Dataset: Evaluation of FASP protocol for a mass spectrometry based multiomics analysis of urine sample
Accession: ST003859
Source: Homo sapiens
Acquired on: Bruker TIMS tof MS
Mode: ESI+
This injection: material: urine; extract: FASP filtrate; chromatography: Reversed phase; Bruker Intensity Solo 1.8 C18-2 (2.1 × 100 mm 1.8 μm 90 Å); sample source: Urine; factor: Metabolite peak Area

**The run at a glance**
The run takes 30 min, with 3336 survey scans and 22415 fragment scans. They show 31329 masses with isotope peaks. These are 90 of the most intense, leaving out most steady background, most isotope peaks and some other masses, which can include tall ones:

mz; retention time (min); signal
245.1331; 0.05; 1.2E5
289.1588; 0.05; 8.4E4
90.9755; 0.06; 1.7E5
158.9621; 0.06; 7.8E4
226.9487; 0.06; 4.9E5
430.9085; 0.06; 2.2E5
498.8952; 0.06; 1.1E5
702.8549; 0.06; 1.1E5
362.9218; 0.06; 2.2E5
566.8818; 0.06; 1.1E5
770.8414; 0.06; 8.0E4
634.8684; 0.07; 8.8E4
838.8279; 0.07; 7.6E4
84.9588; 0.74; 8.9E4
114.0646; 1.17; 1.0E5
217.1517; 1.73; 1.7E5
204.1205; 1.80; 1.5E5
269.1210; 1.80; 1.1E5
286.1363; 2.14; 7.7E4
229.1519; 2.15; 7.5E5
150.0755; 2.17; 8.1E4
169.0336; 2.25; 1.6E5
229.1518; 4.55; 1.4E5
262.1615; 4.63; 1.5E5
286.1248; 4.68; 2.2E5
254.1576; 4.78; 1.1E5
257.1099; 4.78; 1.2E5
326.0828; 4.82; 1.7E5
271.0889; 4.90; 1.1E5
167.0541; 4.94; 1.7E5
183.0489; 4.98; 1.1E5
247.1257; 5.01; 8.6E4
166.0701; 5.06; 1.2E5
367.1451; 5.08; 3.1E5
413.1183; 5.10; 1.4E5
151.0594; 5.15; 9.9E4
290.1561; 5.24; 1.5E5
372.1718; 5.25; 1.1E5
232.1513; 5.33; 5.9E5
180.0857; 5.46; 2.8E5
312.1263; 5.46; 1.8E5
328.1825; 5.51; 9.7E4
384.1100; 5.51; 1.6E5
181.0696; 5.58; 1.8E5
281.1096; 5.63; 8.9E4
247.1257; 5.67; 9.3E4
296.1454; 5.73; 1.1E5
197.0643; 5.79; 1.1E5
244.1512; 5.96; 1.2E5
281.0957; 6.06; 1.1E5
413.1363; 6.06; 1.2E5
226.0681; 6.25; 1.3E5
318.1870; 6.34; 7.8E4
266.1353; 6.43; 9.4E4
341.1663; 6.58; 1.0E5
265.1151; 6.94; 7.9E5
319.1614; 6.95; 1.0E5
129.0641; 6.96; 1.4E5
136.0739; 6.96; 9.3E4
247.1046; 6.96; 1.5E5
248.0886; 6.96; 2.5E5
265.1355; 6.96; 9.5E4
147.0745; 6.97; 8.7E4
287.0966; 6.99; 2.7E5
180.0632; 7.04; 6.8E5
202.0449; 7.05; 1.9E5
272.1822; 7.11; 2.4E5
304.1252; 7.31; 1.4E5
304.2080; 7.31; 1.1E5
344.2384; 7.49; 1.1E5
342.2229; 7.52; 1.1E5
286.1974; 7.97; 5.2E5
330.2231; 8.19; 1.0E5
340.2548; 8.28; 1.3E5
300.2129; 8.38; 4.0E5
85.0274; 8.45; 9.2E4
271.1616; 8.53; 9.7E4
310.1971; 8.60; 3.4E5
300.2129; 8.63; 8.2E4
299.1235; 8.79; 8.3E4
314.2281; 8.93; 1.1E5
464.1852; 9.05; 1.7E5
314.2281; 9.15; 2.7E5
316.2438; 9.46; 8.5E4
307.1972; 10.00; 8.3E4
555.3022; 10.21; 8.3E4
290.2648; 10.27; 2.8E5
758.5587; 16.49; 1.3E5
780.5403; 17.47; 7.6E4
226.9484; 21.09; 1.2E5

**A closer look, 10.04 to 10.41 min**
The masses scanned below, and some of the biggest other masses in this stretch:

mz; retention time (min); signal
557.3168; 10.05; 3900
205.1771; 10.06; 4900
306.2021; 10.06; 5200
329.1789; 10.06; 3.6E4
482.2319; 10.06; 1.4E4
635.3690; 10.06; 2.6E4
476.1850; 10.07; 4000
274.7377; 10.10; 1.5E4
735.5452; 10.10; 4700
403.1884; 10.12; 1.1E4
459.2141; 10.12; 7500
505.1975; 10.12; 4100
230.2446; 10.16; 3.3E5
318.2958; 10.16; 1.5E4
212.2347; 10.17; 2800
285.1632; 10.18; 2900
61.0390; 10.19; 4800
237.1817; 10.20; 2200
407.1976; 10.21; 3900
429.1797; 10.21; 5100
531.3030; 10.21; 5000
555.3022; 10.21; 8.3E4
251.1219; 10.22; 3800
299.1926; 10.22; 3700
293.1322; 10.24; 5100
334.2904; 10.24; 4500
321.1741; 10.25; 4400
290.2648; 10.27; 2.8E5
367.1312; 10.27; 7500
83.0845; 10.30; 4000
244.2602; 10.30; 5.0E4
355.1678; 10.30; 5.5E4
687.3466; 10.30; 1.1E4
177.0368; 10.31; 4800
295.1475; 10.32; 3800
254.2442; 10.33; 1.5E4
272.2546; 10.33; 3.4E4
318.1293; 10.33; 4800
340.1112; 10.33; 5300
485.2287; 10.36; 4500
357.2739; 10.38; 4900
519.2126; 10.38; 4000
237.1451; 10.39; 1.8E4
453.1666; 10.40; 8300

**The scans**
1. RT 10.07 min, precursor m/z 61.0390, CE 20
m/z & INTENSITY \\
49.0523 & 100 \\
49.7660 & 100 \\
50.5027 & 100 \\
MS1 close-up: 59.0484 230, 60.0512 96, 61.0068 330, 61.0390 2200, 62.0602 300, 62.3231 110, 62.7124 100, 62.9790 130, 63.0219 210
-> Tentative composition CH5N2O+. This scan alone may not settle the call. Much of the strong signal is not assigned to this ion.

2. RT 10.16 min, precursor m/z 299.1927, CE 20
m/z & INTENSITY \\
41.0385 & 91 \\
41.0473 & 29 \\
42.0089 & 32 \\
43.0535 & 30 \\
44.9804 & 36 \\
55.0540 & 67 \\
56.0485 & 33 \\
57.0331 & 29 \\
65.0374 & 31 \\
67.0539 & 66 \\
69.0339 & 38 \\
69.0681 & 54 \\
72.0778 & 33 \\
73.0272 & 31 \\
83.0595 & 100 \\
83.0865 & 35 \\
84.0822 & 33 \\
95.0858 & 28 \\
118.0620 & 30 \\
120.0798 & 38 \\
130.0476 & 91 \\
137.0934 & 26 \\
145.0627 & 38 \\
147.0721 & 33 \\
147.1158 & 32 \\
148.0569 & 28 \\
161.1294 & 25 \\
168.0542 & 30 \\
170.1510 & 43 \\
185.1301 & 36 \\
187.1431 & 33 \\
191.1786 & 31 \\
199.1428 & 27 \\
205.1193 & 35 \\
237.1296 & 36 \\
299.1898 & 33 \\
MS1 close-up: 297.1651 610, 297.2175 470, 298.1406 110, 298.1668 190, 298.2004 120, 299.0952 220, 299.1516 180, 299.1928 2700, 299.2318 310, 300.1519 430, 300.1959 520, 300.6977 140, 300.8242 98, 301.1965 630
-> Tentative composition C15H27N2O4+. This scan alone may not settle the call. (p = 0.80).
Peak assignments: 199.1428 C10H19N2O2+ | 191.1786 C14H23+ | 187.1431 C9H19N2O2+ | 185.1301 C14H17+ | 161.1294 C7H17N2O2+ | 147.1158 C11H15+ | 145.0627 C10H9O+ | 130.0476 C5H8NO3+ | 120.0798 C8H10N+ | 95.0858 C7H11+ | 84.0822 C5H10N+ | 83.0865 C6H11+ | 83.0595 C4H7N2+ | 73.0272 C3H5O2+ | 69.0681 C5H9+ | 69.0339 C4H5O+ | 67.0539 C5H7+ | 65.0374 C5H5+ | 57.0331 C3H5O+ | 56.0485 C3H6N+ | 55.0540 C4H7+ | 43.0535 C3H7+ | 41.0385 C3H5+

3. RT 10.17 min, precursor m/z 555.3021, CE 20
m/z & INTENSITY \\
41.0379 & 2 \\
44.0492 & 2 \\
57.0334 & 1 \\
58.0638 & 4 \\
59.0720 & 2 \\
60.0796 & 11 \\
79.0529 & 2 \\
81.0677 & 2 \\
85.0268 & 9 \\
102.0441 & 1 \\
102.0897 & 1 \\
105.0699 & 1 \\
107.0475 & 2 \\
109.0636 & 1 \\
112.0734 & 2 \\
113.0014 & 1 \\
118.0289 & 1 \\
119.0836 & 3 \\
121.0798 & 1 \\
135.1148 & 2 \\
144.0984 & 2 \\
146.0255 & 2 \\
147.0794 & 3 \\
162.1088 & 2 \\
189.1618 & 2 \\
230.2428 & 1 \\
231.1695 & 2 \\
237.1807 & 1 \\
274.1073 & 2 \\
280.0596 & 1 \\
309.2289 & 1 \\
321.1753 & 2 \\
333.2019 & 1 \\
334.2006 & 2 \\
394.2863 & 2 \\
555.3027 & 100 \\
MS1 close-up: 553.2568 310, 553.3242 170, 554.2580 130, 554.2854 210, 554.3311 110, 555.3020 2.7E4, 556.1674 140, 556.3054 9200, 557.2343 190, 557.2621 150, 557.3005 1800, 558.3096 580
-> Low-mass fragments fit 60.0796 C3H10N+, 58.0638 C3H8N+, 57.0334 C3H5O+, 44.0492 C2H6N+, 41.0379 C3H5+. No confident formula. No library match.

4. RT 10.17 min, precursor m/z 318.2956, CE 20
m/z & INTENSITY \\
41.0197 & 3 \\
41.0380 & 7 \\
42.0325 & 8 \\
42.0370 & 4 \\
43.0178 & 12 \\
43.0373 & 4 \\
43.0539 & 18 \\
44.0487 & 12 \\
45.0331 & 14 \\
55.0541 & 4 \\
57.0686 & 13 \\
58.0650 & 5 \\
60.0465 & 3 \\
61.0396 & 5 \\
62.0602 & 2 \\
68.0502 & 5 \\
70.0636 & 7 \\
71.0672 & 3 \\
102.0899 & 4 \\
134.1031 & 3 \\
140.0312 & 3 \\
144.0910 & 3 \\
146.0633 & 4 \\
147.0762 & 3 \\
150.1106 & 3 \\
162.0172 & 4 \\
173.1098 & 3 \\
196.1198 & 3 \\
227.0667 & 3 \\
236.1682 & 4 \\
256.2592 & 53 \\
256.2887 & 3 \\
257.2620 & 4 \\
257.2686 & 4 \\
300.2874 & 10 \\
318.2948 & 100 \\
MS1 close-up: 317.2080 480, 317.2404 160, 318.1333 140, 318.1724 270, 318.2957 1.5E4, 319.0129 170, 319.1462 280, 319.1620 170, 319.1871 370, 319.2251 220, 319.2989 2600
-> Ion formula C18H40NO3+; adduct and structure open. This scan alone may not settle the call. (p = 0.93).
Peak assignments: 318.2948 C18H40NO3+ (precursor) | 300.2874 C18H38NO2+ | 256.2592 C16H34NO+ | 150.1106 C6H16NO3+ | 102.0899 C5H12NO+ | 70.0636 C4H8N+ | 68.0502 C4H6N+ | 62.0602 C2H8NO+ | 58.0650 C3H8N+ | 57.0686 C4H9+ | 55.0541 C4H7+ | 45.0331 C2H5O+ | 44.0487 C2H6N+ | 43.0539 C3H7+ | 43.0178 C2H3O+ | 42.0325 C2H4N+ | 41.0380 C3H5+

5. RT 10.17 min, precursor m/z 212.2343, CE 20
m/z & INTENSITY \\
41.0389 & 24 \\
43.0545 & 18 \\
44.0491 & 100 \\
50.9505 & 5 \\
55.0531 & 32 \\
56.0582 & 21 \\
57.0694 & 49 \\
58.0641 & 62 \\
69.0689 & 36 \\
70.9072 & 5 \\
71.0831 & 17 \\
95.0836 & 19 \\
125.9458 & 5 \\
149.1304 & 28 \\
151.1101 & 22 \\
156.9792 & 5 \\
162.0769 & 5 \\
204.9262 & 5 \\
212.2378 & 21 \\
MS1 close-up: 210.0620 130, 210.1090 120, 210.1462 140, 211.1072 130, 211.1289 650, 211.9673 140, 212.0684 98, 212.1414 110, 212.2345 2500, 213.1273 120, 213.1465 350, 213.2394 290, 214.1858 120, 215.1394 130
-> Ion formula C14H30N+; adduct and structure open. (p = 0.97).
Peak assignments: 212.2378 C14H30N+ (precursor) | 95.0836 C7H11+ | 69.0689 C5H9+ | 58.0641 C3H8N+ | 57.0694 C4H9+ | 55.0531 C4H7+ | 44.0491 C2H6N+ | 43.0545 C3H7+ | 41.0389 C3H5+

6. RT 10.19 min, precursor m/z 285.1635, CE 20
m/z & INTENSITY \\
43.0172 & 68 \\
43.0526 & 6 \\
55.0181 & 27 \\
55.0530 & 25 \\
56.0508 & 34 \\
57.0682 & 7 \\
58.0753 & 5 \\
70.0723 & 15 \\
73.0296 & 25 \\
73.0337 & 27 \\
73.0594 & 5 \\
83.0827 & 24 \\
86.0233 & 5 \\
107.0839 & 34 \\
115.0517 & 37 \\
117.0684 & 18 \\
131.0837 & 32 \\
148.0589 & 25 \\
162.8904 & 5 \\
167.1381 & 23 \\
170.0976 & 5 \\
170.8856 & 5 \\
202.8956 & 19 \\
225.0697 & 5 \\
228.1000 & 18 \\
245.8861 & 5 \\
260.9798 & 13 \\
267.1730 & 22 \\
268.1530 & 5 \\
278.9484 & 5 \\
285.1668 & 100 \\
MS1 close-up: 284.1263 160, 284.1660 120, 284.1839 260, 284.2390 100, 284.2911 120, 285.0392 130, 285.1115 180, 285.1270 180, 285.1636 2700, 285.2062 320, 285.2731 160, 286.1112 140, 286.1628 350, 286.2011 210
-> Low-mass fragments fit 86.0233 C3H4NO2+, 73.0296 C3H5O2+, 57.0682 C4H9+, 56.0508 C3H6N+, 55.0530 C4H7+, 55.0181 C3H3O+, 43.0526 C3H7+, 43.0172 C2H3O+. No confident formula. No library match.

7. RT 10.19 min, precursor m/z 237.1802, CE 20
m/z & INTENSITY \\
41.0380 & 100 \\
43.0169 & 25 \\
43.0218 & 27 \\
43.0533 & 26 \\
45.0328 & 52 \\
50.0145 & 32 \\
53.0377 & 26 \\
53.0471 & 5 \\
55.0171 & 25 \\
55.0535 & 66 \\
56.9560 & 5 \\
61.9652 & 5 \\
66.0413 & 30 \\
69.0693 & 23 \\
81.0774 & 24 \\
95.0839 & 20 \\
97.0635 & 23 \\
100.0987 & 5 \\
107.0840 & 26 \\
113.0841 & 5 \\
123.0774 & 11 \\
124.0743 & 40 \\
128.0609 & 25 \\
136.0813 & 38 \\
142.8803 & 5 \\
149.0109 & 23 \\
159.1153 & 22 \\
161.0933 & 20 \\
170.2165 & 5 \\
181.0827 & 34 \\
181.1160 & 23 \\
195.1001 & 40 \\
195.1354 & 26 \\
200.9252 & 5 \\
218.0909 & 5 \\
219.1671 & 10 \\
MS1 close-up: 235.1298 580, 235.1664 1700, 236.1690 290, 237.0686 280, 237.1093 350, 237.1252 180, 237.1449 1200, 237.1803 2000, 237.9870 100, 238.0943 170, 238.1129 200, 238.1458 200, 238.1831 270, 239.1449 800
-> Low-mass fragments fit 69.0693 C5H9+, 55.0535 C4H7+, 45.0328 C2H5O+, 43.0533 C3H7+, 43.0169 C2H3O+, 41.0380 C3H5+. Tentative formulas, best first: C10H25N2O4+ 0.48. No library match. The spectrum may be mixed.

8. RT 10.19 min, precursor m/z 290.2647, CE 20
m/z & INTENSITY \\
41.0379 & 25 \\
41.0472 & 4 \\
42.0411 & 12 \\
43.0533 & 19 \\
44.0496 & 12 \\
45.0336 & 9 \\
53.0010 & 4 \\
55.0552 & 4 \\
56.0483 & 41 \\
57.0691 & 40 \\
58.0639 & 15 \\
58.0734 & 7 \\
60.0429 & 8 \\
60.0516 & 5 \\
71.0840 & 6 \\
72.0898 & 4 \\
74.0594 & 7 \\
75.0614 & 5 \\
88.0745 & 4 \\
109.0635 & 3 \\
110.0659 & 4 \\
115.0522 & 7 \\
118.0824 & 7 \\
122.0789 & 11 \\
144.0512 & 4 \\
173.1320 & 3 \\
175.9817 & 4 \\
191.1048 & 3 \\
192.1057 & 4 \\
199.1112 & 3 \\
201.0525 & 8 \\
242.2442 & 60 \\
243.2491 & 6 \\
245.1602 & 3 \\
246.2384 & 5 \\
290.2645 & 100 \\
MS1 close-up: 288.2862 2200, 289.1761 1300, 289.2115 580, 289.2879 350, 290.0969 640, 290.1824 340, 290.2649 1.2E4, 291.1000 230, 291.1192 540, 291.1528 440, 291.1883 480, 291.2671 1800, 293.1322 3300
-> Ion formula C16H36NO3+; adduct and structure open. (p = 1.00). Likely class: Organonitrogen compounds.
Ranked candidates for C16H35NO3 [M+H]+: N,N-bis(2-hydroxyethyl)dodecan-1-amine oxide, CCCCCCCCCCCC[N+]([O-])(CCO)CCO (51%) | other (49%)
Peak assignments: 290.2645 C16H36NO3+ (precursor) | 242.2442 C15H32NO+ | 122.0789 C4H12NO3+ | 109.0635 C7H9O+ | 88.0745 C4H10NO+ | 74.0594 C3H8NO+ | 71.0840 C5H11+ | 60.0429 C2H6NO+ | 58.0639 C3H8N+ | 57.0691 C4H9+ | 56.0483 C3H6N+ | 55.0552 C4H7+ | 53.0010 C3HO+ | 45.0336 C2H5O+ | 44.0496 C2H6N+ | 43.0533 C3H7+ | 41.0379 C3H5+

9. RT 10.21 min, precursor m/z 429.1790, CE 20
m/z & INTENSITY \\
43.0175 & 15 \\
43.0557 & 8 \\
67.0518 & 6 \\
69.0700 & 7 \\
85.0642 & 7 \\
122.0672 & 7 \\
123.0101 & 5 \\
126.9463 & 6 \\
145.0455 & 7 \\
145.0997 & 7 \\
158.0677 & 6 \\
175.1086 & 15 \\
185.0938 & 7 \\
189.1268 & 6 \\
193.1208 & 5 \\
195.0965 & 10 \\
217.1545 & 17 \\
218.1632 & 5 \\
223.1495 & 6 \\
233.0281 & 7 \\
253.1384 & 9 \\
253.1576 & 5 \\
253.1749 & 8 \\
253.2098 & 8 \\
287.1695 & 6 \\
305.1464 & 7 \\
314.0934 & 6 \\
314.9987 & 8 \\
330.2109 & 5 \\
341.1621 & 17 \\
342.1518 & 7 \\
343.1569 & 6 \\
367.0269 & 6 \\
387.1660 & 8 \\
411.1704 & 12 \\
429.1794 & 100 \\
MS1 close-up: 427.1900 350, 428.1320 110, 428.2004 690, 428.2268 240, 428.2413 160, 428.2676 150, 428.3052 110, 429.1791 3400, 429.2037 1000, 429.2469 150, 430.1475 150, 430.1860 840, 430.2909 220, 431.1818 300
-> Neutral losses: H2O to 411.1704, C2H2O to 387.1660. Low-mass fragments fit 69.0700 C5H9+, 43.0557 C3H7+, 43.0175 C2H3O+. No confident formula. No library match.

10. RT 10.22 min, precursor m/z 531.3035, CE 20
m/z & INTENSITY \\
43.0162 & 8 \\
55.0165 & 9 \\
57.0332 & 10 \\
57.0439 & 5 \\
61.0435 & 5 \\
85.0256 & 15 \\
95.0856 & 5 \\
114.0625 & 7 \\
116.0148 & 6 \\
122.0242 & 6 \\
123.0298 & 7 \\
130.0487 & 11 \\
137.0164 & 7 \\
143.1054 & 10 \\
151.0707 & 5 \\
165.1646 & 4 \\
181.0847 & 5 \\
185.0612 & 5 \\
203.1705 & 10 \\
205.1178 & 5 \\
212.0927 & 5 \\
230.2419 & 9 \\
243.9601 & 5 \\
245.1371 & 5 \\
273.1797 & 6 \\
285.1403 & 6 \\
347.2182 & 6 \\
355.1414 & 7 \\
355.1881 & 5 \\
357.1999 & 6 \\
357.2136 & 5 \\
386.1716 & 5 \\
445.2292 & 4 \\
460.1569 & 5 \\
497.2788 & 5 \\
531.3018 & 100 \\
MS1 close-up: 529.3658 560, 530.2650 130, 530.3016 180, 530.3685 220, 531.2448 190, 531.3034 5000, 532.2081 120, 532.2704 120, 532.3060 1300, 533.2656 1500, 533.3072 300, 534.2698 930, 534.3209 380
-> Low-mass fragments fit 165.1646 C12H21+, 95.0856 C7H11+, 57.0439 C2H5N2+, 57.0332 C3H5O+, 55.0165 C3H3O+, 43.0162 C2H3O+. No confident formula. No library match.

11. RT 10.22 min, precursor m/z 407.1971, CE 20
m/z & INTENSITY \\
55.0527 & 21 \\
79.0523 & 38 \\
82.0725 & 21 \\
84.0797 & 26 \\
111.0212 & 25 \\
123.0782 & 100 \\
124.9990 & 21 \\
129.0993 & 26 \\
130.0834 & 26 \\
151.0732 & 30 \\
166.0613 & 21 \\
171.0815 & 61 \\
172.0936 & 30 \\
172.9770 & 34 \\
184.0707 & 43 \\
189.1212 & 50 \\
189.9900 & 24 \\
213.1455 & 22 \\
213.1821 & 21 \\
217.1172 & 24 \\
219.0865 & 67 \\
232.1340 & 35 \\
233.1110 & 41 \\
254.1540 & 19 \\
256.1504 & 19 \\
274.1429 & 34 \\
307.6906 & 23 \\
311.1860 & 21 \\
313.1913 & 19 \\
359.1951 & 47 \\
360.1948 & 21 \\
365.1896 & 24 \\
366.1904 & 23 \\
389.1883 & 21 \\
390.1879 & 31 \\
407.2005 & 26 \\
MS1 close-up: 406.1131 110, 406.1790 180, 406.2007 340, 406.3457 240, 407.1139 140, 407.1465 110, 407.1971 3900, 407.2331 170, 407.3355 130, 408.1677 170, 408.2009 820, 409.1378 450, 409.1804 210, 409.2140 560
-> Neutral losses: H2O to 389.1883, C2H2O to 365.1896, CH4S to 359.1951. Low-mass fragments fit 84.0797 C5H10N+, 55.0527 C4H7+. Possible markers: 84.0797 (lysine or pipecolate immonium). No confident formula. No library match.

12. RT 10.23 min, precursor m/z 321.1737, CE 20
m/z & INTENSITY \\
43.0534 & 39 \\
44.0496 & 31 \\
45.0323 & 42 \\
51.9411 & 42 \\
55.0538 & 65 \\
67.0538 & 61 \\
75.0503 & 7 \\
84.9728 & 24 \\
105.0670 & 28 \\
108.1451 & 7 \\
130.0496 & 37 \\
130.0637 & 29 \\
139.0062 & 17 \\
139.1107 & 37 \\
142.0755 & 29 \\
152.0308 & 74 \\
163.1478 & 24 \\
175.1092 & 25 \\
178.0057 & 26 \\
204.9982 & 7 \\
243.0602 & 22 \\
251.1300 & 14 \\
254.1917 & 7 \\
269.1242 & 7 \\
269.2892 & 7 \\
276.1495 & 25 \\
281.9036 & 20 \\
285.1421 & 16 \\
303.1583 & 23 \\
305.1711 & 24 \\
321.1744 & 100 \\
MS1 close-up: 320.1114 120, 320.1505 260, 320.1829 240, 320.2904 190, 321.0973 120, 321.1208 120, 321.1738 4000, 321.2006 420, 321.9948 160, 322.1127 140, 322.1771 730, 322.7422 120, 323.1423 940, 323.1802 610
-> Tentative composition C15H26N2NaO4+. Another ion of the same compound would help confirm this. (p = 0.63).
Peak assignments: 321.1744 C15H26N2NaO4+ (precursor) | 163.1478 C12H19+ | 152.0308 C5H7NNaO3+ | 139.1107 C9H15O+ | 130.0496 C5H8NO3+ | 67.0538 C5H7+ | 55.0538 C4H7+ | 45.0323 C2H5O+ | 44.0496 C2H6N+ | 43.0534 C3H7+

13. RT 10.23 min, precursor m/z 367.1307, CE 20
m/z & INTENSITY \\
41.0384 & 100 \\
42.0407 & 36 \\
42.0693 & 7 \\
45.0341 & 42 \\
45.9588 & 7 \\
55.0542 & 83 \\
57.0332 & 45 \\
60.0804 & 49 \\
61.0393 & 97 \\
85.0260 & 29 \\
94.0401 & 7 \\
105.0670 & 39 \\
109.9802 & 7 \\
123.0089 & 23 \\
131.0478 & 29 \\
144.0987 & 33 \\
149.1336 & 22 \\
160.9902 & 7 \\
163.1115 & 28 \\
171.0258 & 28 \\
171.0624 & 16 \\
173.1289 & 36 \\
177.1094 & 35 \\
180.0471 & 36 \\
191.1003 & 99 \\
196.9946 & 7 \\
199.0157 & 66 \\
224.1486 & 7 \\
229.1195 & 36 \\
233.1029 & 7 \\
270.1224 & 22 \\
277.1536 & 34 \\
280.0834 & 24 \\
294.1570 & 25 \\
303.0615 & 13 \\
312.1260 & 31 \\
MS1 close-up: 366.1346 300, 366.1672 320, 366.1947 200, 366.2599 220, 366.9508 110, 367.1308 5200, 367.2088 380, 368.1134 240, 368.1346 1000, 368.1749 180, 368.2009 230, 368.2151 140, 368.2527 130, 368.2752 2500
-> Neutral losses: C6H8O6 to 191.1003. Low-mass fragments fit 149.1336 C11H17+, 60.0804 C3H10N+, 57.0332 C3H5O+, 55.0542 C4H7+, 45.0341 C2H5O+, 41.0384 C3H5+. Tentative formulas, best first: C17H23N2O5S+ 0.17. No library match.

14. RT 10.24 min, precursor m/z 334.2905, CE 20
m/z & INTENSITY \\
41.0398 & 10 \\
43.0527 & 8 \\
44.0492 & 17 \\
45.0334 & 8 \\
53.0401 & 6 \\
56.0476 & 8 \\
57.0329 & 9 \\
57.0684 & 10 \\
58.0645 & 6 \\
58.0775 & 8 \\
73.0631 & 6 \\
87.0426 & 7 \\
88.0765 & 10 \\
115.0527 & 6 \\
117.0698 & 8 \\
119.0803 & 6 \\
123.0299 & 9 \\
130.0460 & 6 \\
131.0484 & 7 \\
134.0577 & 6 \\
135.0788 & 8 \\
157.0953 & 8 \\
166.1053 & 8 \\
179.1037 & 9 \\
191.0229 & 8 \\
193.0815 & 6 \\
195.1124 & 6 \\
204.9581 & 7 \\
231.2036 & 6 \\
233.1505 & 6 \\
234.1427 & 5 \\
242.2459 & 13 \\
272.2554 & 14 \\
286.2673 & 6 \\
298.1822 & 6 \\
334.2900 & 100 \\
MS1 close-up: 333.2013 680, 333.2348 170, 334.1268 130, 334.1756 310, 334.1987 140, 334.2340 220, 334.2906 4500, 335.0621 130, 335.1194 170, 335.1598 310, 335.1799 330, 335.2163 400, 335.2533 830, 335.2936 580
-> Low-mass fragments fit 88.0765 C4H10NO+, 87.0426 C4H7O2+, 58.0645 C3H8N+, 57.0684 C4H9+, 57.0329 C3H5O+, 56.0476 C3H6N+, 53.0401 C4H5+, 45.0334 C2H5O+, 44.0492 C2H6N+, 43.0527 C3H7+, 41.0398 C3H5+. Tentative formulas, best first: C18H40NO4+ 0.30. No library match.

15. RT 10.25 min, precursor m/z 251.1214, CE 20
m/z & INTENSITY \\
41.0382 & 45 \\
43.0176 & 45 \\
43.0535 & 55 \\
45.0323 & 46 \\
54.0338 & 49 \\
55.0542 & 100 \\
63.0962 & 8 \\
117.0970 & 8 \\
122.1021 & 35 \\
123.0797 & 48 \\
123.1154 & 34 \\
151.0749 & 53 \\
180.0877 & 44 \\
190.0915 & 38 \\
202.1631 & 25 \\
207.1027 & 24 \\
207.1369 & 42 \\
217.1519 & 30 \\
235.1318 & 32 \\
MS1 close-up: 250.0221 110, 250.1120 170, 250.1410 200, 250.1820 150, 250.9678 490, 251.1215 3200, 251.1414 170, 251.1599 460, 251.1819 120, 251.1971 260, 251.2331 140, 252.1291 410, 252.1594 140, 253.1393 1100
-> Low-mass fragments fit 55.0542 C4H7+, 54.0338 C3H4N+, 45.0323 C2H5O+, 43.0535 C3H7+, 43.0176 C2H3O+, 41.0382 C3H5+. Tentative formulas, best first: C9H19N2O6+ 0.10. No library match.

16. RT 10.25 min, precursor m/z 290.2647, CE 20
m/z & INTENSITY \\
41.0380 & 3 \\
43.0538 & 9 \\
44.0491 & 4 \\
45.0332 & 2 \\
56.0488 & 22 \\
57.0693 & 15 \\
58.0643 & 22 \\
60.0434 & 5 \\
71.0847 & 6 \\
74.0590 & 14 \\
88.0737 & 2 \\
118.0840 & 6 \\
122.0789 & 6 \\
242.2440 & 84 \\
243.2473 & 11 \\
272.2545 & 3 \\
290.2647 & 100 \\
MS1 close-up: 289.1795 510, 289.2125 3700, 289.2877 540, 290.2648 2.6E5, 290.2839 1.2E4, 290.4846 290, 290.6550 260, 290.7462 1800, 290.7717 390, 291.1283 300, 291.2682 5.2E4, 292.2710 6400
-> C16H36NO3+; most likely C16H35NO3 as [M+H]+. No structure assigned. (p = 0.89). Likely class: Organonitrogen compounds.
Ranked candidates for C16H35NO3 [M+H]+: N,N-bis(2-hydroxyethyl)dodecan-1-amine oxide, CCCCCCCCCCCC[N+]([O-])(CCO)CCO (49%) | other (51%)
Peak assignments: 290.2647 C16H36NO3+ (precursor) | 242.2440 C15H32NO+ | 122.0789 C4H12NO3+ | 118.0840 C5H12NO2+ | 74.0590 C3H8NO+ | 71.0847 C5H11+ | 60.0434 C2H6NO+ | 58.0643 C3H8N+ | 57.0693 C4H9+ | 56.0488 C3H6N+ | 44.0491 C2H6N+ | 43.0538 C3H7+

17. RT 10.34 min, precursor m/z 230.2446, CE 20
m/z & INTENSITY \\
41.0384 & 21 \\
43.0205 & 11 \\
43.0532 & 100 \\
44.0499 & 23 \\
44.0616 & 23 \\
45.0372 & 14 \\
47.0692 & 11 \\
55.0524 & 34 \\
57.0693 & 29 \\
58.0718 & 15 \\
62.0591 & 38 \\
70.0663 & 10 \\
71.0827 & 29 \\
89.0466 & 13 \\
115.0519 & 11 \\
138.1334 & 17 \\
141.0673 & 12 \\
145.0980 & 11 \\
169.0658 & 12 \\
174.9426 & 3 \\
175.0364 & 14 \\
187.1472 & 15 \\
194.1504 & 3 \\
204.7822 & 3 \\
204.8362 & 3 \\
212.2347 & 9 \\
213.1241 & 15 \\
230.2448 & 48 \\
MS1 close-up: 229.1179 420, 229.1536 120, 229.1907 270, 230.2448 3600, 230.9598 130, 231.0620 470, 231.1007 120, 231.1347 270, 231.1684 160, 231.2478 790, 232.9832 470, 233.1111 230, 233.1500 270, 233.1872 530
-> Tentative composition C14H32NO+. (p = 0.78).
Peak assignments: 230.2448 C14H32NO+ (precursor) | 212.2347 C14H30N+ | 70.0663 C4H8N+ | 62.0591 C2H8NO+ | 57.0693 C4H9+ | 55.0524 C4H7+ | 44.0499 C2H6N+ | 43.0532 C3H7+ | 41.0384 C3H5+

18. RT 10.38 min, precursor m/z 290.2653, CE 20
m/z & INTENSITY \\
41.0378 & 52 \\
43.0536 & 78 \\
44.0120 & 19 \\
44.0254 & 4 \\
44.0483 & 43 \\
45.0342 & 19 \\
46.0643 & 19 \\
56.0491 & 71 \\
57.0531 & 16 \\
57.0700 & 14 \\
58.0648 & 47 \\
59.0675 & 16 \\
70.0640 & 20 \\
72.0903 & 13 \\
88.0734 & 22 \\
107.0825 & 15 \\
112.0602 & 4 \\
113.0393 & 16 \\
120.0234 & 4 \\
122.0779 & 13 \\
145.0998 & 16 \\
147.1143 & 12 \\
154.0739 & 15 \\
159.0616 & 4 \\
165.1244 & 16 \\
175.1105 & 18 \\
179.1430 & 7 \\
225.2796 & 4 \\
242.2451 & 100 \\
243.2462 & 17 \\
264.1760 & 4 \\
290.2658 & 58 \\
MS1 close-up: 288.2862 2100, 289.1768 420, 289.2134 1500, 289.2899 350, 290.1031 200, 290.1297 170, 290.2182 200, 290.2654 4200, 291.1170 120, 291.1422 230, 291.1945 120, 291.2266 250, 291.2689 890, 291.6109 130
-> Ion formula C16H36NO3+; adduct and structure open. (p = 1.00). Likely class: Organonitrogen compounds.
Ranked candidates for C16H35NO3 [M+H]+: N,N-bis(2-hydroxyethyl)dodecan-1-amine oxide, CCCCCCCCCCCC[N+]([O-])(CCO)CCO (51%) | other (49%)
Peak assignments: 290.2658 C16H36NO3+ (precursor) | 242.2451 C15H32NO+ | 147.1143 C11H15+ | 88.0734 C4H10NO+ | 70.0640 C4H8N+ | 58.0648 C3H8N+ | 57.0700 C4H9+ | 56.0491 C3H6N+ | 46.0643 C2H8N+ | 45.0342 C2H5O+ | 44.0483 C2H6N+ | 44.0120 CH2NO+ | 43.0536 C3H7+ | 41.0378 C3H5+

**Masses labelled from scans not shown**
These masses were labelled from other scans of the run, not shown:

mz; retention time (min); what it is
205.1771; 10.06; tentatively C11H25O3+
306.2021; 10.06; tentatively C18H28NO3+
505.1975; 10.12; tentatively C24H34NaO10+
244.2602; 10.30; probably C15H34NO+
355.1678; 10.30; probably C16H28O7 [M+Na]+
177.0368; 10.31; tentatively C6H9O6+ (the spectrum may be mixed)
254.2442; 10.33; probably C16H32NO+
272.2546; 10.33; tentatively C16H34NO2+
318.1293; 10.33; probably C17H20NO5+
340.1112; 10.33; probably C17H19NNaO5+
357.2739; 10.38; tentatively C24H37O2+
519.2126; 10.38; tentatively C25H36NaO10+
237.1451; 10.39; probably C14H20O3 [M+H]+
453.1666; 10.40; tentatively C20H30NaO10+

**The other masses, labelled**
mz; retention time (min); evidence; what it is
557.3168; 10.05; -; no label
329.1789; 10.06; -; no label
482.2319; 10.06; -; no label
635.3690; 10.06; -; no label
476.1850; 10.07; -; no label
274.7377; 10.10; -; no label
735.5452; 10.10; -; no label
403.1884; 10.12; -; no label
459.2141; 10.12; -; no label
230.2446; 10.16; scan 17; tentatively C14H32NO+
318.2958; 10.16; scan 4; probably C18H40NO3+
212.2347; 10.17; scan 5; C14H30N+
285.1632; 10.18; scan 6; no label
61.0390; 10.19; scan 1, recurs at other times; tentatively CH5N2O+ (the spectrum may be mixed) (perhaps background, or a peak's tail)
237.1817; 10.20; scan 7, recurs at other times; no label (perhaps background, or a peak's tail)
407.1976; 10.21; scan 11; no label
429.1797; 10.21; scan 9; no label
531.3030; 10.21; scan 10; no label
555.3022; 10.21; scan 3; no label
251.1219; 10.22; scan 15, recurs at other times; no label (perhaps background, or a peak's tail)
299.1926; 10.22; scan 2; tentatively C15H27N2O4+
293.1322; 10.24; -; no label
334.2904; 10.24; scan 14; no label
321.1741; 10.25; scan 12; tentatively C15H26N2NaO4+
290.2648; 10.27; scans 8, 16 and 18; probably C16H35NO3 [M+H]+
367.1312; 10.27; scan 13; no label
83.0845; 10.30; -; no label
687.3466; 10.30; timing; probably [2M+Na]+ of the molecule that gives 355.1678 (C16H28O7)
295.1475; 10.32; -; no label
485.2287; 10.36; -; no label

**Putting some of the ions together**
- At 10.30 min, 2 masses probably come from one molecule, C16H28O7: 355.1678 [M+Na]+ and 687.3466 [2M+Na]+.